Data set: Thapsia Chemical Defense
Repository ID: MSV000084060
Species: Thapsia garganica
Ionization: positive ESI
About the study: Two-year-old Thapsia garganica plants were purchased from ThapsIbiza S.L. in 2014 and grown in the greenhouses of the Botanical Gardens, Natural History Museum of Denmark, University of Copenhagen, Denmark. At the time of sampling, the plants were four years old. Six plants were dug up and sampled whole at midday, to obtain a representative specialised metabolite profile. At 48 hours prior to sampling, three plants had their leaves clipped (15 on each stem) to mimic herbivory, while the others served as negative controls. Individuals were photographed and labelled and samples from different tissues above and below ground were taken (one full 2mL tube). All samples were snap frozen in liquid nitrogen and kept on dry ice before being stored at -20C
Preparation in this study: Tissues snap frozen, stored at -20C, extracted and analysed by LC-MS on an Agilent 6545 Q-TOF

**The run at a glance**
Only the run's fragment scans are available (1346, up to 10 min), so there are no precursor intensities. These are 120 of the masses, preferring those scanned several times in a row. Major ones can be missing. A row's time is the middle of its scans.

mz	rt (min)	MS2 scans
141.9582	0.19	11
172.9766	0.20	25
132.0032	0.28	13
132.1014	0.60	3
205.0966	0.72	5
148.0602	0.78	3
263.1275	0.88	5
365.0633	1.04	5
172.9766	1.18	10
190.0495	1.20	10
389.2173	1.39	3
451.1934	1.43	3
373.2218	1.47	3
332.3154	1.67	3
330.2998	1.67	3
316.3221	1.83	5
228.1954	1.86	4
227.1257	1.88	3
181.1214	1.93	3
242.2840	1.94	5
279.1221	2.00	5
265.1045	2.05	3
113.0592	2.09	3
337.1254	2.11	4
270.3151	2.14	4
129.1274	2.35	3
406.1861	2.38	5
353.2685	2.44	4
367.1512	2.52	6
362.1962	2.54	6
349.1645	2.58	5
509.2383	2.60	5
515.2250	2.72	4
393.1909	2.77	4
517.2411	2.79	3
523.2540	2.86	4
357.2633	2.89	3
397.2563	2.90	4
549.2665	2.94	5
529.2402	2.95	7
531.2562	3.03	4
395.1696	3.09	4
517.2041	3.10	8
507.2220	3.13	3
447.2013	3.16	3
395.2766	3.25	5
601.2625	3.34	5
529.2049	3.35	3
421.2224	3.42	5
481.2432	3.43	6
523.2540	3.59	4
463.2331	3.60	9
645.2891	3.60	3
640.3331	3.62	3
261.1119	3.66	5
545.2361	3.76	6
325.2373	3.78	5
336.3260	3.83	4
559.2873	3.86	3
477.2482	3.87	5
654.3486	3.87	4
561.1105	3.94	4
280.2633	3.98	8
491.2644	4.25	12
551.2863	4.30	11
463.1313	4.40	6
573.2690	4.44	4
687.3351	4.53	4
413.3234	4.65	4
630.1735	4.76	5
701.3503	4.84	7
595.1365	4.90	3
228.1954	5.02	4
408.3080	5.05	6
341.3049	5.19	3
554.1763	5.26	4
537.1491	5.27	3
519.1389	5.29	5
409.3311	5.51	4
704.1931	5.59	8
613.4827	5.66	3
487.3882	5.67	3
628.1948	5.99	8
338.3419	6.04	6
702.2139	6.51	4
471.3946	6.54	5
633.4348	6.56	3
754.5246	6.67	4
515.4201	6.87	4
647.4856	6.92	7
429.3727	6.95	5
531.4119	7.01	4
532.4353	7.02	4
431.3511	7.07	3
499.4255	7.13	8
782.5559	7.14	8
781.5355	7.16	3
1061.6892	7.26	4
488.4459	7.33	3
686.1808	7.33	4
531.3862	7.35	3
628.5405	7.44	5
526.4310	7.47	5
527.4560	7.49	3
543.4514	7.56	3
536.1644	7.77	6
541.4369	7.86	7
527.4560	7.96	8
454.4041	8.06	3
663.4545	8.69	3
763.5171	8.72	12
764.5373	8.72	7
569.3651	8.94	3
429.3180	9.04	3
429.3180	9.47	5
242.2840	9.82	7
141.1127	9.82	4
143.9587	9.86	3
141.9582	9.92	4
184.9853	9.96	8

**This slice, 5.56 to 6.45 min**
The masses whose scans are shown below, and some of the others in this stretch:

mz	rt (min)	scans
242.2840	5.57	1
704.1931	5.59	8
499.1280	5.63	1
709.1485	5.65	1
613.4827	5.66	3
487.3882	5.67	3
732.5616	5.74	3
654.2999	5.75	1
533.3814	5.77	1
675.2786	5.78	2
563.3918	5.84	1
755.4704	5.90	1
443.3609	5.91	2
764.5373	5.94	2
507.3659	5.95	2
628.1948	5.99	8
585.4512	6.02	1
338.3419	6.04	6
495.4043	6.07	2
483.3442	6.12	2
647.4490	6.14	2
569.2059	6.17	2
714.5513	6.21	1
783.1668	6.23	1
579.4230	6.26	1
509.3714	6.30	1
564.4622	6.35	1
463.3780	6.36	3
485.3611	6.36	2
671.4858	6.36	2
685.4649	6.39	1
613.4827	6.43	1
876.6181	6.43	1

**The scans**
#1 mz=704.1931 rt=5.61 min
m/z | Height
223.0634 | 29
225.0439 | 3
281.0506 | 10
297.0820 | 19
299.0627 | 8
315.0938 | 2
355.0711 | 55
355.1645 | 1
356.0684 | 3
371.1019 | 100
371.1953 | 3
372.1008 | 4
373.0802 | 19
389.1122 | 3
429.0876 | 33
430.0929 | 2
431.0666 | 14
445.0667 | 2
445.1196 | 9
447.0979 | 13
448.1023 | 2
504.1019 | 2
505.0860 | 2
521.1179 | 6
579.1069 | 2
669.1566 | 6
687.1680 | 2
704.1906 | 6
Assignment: Reads as siloxane background ion.

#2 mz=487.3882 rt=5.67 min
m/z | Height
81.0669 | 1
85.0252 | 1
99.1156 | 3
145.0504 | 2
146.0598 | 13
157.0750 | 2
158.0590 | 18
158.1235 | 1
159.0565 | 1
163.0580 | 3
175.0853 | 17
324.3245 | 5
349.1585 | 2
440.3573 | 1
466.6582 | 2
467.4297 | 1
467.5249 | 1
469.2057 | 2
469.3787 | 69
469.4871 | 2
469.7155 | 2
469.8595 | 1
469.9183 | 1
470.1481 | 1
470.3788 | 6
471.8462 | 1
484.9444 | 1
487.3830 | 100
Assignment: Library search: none. Tentative formulas, best first: C30H51N2O3+ 0.96. If right, neutral C30H50N2O3, [M+H]+. Under C30H51N2O3+: assigned ions: 469.3787 C30H49N2O2+, 324.3245 C21H42NO+, 175.0853 C10H11N2O+, 158.0590 C10H8NO+, 146.0598 C9H8NO+, 99.1156 C7H15+. Neutral losses: H2O to 469.3787.

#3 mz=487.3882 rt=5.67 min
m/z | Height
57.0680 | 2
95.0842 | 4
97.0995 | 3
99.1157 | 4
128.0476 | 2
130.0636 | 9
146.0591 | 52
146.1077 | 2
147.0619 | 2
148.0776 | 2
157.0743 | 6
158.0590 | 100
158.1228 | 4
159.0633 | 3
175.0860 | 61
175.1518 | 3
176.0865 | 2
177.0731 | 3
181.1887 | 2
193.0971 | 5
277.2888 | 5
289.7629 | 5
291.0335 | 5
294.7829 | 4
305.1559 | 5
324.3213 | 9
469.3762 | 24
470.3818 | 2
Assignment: Ion C30H51N2O3+, likely [M+H]+ of C30H50N2O3; structure open.
Candidates for C30H50N2O3 [M+H]+, with the chance of each: CCCCCCCCCCCCCCCCCCCC(=O)NCCC1(O)C(=O)Nc2ccccc21 (in silico) 0.15; other 0.85
Peak assignments: 99.1157: C7H15+; 146.0591: C9H8NO+; 158.0590: C10H8NO+; 175.0860: C10H11N2O+; 193.0971: C10H13N2O2+; 277.2888: C20H37+; 469.3762: C30H49N2O2+ loss of H2O

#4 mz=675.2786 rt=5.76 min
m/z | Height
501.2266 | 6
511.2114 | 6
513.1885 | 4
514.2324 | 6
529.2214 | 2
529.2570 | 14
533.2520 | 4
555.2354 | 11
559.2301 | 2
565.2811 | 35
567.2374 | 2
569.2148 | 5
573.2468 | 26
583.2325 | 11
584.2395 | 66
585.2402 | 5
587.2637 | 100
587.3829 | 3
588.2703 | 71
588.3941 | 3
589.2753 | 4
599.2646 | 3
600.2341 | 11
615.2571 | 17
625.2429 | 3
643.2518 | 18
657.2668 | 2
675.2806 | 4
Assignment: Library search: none. Tentative formulas, best first: C38H43O11+ 0.57. If right, neutral C38H42O11, [M+H]+. Under C38H43O11+: fragment formulas: 643.2518 C37H39O10+, 615.2571 C36H39O9+, 587.2637 C35H39O8+, 583.2325 C35H35O8+, 573.2468 C34H37O8+, 569.2148 C34H33O8+, 555.2354 C34H35O7+, 533.2520 C32H37O7+, 529.2570 C33H37O6+, 513.1885 C31H29O7+, 511.2114 C32H31O6+, 501.2266 C31H33O6+. Neutral losses: CH4O to 643.2518, C2H4O2 to 615.2571.

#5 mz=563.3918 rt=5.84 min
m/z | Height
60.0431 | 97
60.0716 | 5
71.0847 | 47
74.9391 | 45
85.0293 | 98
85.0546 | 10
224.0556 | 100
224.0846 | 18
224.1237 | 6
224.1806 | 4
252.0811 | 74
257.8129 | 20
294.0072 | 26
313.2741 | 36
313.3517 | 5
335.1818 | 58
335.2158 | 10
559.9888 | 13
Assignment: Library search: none. Formula: undetermined. Small ions: 85.0293 C4H5O2+, 71.0847 C5H11+.

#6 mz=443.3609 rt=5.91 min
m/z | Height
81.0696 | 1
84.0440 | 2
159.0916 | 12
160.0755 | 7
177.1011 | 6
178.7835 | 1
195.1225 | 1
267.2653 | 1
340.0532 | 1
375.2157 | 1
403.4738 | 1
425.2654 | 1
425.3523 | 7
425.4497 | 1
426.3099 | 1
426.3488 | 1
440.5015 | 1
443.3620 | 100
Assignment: Tentatively C18 0 N-Acyl Serotonin, CCCCCCCCCCCCCCCCCC(=O)NCCc1c[nH]c2ccc(O)cc12 or a related isomer (C28H46N2O2, [M+H]+). Class: Indoles and derivatives.
Peak assignments: 81.0696: C6H9+; 84.0440: C4H6NO+; 159.0916: C10H11N2+; 160.0755: C10H10NO+; 177.1011: C10H13N2O+; 425.3523: C28H45N2O+ loss of H2O; 443.3620: C28H47N2O2+ precursor

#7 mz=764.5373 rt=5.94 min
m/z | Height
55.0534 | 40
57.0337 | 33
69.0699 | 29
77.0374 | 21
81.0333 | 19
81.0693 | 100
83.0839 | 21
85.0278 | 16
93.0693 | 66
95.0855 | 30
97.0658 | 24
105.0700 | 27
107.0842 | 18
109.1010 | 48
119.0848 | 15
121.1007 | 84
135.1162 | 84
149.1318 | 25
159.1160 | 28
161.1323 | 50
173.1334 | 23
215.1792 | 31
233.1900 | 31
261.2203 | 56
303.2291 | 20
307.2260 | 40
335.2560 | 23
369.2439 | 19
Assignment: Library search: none. Formula: undetermined. Small ions: 173.1334 C13H17+, 161.1323 C12H17+, 159.1160 C12H15+, 149.1318 C11H17+, 135.1162 C10H15+, 121.1007 C9H13+, 119.0848 C9H11+, 109.1010 C8H13+, 105.0700 C8H9+, 95.0855 C7H11+, 93.0693 C7H9+, 85.0278 C4H5O2+, 81.0693 C6H9+, 69.0699 C5H9+, 57.0337 C3H5O+, 55.0534 C4H7+.

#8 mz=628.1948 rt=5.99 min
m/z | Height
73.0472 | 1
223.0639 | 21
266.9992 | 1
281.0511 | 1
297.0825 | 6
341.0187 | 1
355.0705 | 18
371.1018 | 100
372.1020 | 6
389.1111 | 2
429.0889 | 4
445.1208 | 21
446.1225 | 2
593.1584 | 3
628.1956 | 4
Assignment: Reads as siloxane background ion.

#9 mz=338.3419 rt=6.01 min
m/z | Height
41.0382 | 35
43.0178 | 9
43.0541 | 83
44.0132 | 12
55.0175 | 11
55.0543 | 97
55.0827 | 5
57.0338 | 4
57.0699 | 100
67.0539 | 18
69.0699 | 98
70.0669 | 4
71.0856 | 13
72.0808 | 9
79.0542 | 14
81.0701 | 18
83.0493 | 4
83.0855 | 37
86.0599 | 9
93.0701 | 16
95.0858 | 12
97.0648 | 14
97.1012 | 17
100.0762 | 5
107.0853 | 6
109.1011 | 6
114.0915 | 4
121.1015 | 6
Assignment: Tentatively the lipid FA 22:1 amide (C22H43NO, [M+H]+).
Peak assignments: 41.0382: C3H5+; 43.0178: C2H3O+; 43.0541: C3H7+; 44.0132: CH2NO+; 55.0175: C3H3O+; 55.0543: C4H7+; 57.0699: C4H9+; 67.0539: C5H7+; 69.0699: C5H9+; 71.0856: C5H11+; 72.0808: C4H10N+; 79.0542: C6H7+; 81.0701: C6H9+; 83.0493: C5H7O+; 83.0855: C6H11+; 86.0599: C4H8NO+; 93.0701: C7H9+; 95.0858: C7H11+; 97.0648: C6H9O+; 97.1012: C7H13+; 100.0762: C5H10NO+; 107.0853: C8H11+; 109.1011: C8H13+; 121.1015: C9H13+

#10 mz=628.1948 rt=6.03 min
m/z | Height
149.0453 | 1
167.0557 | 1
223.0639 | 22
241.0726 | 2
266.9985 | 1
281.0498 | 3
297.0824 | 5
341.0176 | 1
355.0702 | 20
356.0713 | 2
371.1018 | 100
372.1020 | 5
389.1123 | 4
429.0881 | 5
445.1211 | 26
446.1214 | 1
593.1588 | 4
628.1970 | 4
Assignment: Reads as siloxane background ion.

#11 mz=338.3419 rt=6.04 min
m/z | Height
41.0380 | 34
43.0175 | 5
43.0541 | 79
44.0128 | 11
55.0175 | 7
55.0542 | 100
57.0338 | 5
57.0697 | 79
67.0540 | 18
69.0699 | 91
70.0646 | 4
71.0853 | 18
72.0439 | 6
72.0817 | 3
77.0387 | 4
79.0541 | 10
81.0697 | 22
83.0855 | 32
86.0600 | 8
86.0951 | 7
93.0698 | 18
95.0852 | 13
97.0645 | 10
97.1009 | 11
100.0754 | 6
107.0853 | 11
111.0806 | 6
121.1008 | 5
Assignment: Tentatively the lipid FA 22:1 amide (C22H43NO, [M+H]+).
Peak assignments: 41.0380: C3H5+; 43.0175: C2H3O+; 43.0541: C3H7+; 44.0128: CH2NO+; 55.0175: C3H3O+; 55.0542: C4H7+; 57.0338: C3H5O+; 57.0697: C4H9+; 67.0540: C5H7+; 69.0699: C5H9+; 70.0646: C4H8N+; 71.0853: C5H11+; 72.0439: C3H6NO+; 79.0541: C6H7+; 81.0697: C6H9+; 83.0855: C6H11+; 86.0600: C4H8NO+; 93.0698: C7H9+; 95.0852: C7H11+; 97.0645: C6H9O+; 97.1009: C7H13+; 100.0754: C5H10NO+; 107.0853: C8H11+; 111.0806: C7H11O+; 121.1008: C9H13+

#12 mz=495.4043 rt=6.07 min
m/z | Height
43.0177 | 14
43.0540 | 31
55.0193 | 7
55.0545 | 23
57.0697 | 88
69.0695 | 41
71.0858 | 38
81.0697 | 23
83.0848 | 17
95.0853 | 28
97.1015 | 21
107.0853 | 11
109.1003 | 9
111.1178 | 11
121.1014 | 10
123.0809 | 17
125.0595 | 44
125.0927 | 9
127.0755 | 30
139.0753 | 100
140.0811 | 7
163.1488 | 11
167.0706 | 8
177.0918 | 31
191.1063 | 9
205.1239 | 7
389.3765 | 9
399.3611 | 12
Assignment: Ion formula probably C30H55O5+.
Peak assignments: 43.0177: C2H3O+; 43.0540: C3H7+; 55.0545: C4H7+; 57.0697: C4H9+; 69.0695: C5H9+; 71.0858: C5H11+; 81.0697: C6H9+; 83.0848: C6H11+; 95.0853: C7H11+; 97.1015: C7H13+; 107.0853: C8H11+; 109.1003: C8H13+; 121.1014: C9H13+; 123.0809: C8H11O+; 125.0595: C7H9O2+; 127.0755: C7H11O2+; 139.0753: C8H11O2+; 163.1488: C12H19+; 167.0706: C9H11O3+; 177.0918: C11H13O2+; 191.1063: C12H15O2+; 389.3765: C27H49O+; 399.3611: C28H47O+

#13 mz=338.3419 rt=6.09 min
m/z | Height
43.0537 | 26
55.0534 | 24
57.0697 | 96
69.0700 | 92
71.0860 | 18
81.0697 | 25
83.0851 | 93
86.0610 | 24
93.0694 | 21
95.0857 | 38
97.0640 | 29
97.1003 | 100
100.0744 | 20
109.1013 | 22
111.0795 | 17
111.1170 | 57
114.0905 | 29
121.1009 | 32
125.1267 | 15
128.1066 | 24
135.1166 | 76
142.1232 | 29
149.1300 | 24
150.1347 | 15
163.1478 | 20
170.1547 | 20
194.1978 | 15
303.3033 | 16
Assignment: Tentatively the lipid FA 22:1 amide (C22H43NO, [M+H]+).
Peak assignments: 43.0537: C3H7+; 55.0534: C4H7+; 57.0697: C4H9+; 69.0700: C5H9+; 71.0860: C5H11+; 81.0697: C6H9+; 83.0851: C6H11+; 93.0694: C7H9+; 95.0857: C7H11+; 97.0640: C6H9O+; 97.1003: C7H13+; 109.1013: C8H13+; 111.0795: C7H11O+; 111.1170: C8H15+; 114.0905: C6H12NO+; 121.1009: C9H13+; 128.1066: C7H14NO+; 135.1166: C10H15+; 142.1232: C8H16NO+; 163.1478: C12H19+; 170.1547: C10H20NO+; 303.3033: C22H39+ loss of H2O + NH3

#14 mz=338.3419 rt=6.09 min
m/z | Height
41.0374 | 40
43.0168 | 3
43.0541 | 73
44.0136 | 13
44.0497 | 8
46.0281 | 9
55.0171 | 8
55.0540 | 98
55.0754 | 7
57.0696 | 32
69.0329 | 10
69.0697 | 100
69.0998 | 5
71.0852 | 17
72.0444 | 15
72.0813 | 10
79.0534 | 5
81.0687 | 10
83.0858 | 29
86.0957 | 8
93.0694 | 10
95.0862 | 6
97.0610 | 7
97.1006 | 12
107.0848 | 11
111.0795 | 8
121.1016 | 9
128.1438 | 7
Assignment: Ion C22H44NO+, likely [M+H]+ of C22H43NO; structure open. Class: Fatty Acyls.
Peak assignments: 41.0374: C3H5+; 43.0541: C3H7+; 44.0136: CH2NO+; 44.0497: C2H6N+; 46.0281: CH4NO+; 55.0171: C3H3O+; 55.0540: C4H7+; 57.0696: C4H9+; 69.0329: C4H5O+; 69.0697: C5H9+; 71.0852: C5H11+; 72.0444: C3H6NO+; 72.0813: C4H10N+; 79.0534: C6H7+; 81.0687: C6H9+; 83.0858: C6H11+; 86.0957: C5H12N+; 93.0694: C7H9+; 95.0862: C7H11+; 97.1006: C7H13+; 107.0848: C8H11+; 111.0795: C7H11O+; 121.1016: C9H13+; 128.1438: C8H18N+

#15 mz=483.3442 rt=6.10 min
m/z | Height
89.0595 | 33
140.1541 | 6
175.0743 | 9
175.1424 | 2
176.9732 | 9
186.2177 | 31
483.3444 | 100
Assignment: Ion formula probably C24H52O7P+.

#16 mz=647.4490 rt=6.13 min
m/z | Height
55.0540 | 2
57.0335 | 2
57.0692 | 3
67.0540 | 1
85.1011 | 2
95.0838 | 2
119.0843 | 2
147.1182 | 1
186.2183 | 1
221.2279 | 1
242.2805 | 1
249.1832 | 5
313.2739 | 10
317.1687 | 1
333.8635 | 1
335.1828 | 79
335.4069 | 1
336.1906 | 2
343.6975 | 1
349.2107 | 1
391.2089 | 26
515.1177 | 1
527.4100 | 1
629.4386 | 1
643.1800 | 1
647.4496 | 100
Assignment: Ion C36H64NaO8+, likely [M+Na]+ of C36H64O8; structure open.
Peak assignments: 57.0692: C4H9+; 313.2739: C19H37O3+; 391.2089: C20H32NaO6+; 647.4496: C36H64NaO8+ precursor

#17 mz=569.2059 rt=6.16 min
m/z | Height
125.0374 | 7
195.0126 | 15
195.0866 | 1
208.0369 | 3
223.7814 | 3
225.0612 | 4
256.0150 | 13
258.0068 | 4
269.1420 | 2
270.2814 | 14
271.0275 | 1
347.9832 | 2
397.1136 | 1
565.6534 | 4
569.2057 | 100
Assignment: Ion formula probably C30H34ClN2O7+. A better scan would help confirm this.

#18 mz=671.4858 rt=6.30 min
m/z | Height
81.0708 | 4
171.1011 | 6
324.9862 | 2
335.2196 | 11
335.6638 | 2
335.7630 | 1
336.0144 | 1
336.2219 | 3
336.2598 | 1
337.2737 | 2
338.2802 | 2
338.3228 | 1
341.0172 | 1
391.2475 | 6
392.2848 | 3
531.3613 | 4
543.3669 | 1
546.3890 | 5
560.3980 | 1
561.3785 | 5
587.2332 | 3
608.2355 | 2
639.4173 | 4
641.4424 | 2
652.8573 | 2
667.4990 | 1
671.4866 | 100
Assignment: Ion formula probably C39H68NaO7+. A better scan would help confirm this.
Candidates for C39H68O7 [M+Na]+, with the chance of each: Uvaricin, CCCCCCCCCCC(OC(C)=O)C1CCC(C2CCC(C(O)CCCCCCCCCCCCC3=CC(C)OC3=O)O2)O1 0.16; CCCCCCCCCCCCC(OC(C)=O)C1CCC(C(CCCCCCCCCCCCC2=CC(C)OC2=O)OC(C)=O)O1 0.03; CCCCCCCCCCC(OC(C)=O)C1CCC(C2CCC(C(O)CCCCCCCCCCCCC3C=C(C)OC3=O)O2)O1 0.03; other 0.78
Peak assignments: 81.0708: C6H9+; 171.1011: C9H15O3+; 337.2737: C21H37O3+; 531.3613: C30H52NaO6+; 543.3669: C31H52NaO6+; 671.4866: C39H68NaO7+ precursor

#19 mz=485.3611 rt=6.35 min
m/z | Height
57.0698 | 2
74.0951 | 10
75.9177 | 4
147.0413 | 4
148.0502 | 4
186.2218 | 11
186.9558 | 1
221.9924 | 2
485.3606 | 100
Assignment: Ion formula C29H50NaO4+; adduct and structure open. This ion alone may not settle the call.

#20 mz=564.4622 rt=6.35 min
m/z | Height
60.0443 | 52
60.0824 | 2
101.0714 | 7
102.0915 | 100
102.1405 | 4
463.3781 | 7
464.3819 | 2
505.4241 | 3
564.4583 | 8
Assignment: Ion formula probably C32H63NNaO5+. This ion alone may not settle the call.
Peak assignments: 60.0443: C2H6NO+; 102.0915: C5H12NO+; 564.4583: C32H63NNaO5+ precursor

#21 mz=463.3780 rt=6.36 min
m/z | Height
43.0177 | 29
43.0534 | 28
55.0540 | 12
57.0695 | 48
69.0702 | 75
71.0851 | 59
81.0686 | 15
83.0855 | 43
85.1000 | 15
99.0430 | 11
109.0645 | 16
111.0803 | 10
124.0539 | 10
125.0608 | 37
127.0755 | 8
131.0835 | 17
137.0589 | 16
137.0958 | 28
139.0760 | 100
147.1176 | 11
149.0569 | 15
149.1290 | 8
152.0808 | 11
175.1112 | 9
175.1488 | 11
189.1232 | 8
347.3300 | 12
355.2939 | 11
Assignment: Ion formula probably C29H51O4+.
Peak assignments: 43.0177: C2H3O+; 43.0534: C3H7+; 55.0540: C4H7+; 57.0695: C4H9+; 69.0702: C5H9+; 71.0851: C5H11+; 81.0686: C6H9+; 83.0855: C6H11+; 85.1000: C6H13+; 99.0430: C5H7O2+; 109.0645: C7H9O+; 111.0803: C7H11O+; 127.0755: C7H11O2+; 137.0589: C8H9O2+; 137.0958: C9H13O+; 139.0760: C8H11O2+; 147.1176: C11H15+; 175.1112: C12H15O+; 175.1488: C13H19+; 347.3300: C24H43O+

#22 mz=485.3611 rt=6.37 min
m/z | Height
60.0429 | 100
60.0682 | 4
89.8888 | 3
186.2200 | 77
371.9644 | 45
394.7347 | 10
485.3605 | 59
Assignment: Ion formula C29H50NaO4+; adduct and structure open. This ion alone may not settle the call. Some main peaks are unassigned, so the spectrum may be mixed.

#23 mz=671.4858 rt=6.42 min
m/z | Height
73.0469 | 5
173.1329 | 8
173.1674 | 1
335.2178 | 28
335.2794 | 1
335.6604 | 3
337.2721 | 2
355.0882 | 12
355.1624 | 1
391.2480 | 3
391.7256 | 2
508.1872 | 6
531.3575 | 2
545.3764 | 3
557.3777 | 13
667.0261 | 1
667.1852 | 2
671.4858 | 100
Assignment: Ion formula probably C39H68NaO7+. A better scan would help confirm this.
Candidates for C39H68O7 [M+Na]+, with the chance of each: Uvaricin, CCCCCCCCCCC(OC(C)=O)C1CCC(C2CCC(C(O)CCCCCCCCCCCCC3=CC(C)OC3=O)O2)O1 0.11; other 0.89
Peak assignments: 173.1329: C13H17+; 335.2178: C18H32NaO4+; 391.2480: C23H35O5+; 557.3777: C32H54NaO6+; 671.4858: C39H68NaO7+ precursor

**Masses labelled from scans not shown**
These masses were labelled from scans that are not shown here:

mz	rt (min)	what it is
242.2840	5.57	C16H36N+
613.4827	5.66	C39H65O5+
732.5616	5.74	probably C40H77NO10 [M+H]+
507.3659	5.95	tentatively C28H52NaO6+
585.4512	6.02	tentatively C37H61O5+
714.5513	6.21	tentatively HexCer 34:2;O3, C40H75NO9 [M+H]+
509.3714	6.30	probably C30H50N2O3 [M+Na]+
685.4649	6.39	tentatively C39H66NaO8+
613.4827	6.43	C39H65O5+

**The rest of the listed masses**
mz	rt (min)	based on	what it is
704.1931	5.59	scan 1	probably a siloxane background ion
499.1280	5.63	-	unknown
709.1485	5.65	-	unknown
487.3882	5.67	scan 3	probably C30H50N2O3 [M+H]+
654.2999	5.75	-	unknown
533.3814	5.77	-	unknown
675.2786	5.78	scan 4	unknown
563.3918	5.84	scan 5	unknown
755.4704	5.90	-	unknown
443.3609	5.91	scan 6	tentatively C18 0 N-Acyl Serotonin or an isomer, C28H46N2O2 [M+H]+
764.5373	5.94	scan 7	unknown
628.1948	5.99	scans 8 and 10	probably a siloxane background ion
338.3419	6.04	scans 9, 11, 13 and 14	tentatively FA 22:1 amide, C22H43NO [M+H]+, usually a lab contaminant
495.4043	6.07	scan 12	tentatively C30H55O5+
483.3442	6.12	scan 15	tentatively C24H52O7P+
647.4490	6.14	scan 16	probably C36H64O8 [M+Na]+
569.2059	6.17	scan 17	tentatively C30H34ClN2O7+
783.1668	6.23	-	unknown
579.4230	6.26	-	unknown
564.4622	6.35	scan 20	tentatively C32H63NNaO5+
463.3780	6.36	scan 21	tentatively C29H51O4+
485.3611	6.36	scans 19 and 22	probably C29H50NaO4+
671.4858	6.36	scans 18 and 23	tentatively C39H68NaO7+
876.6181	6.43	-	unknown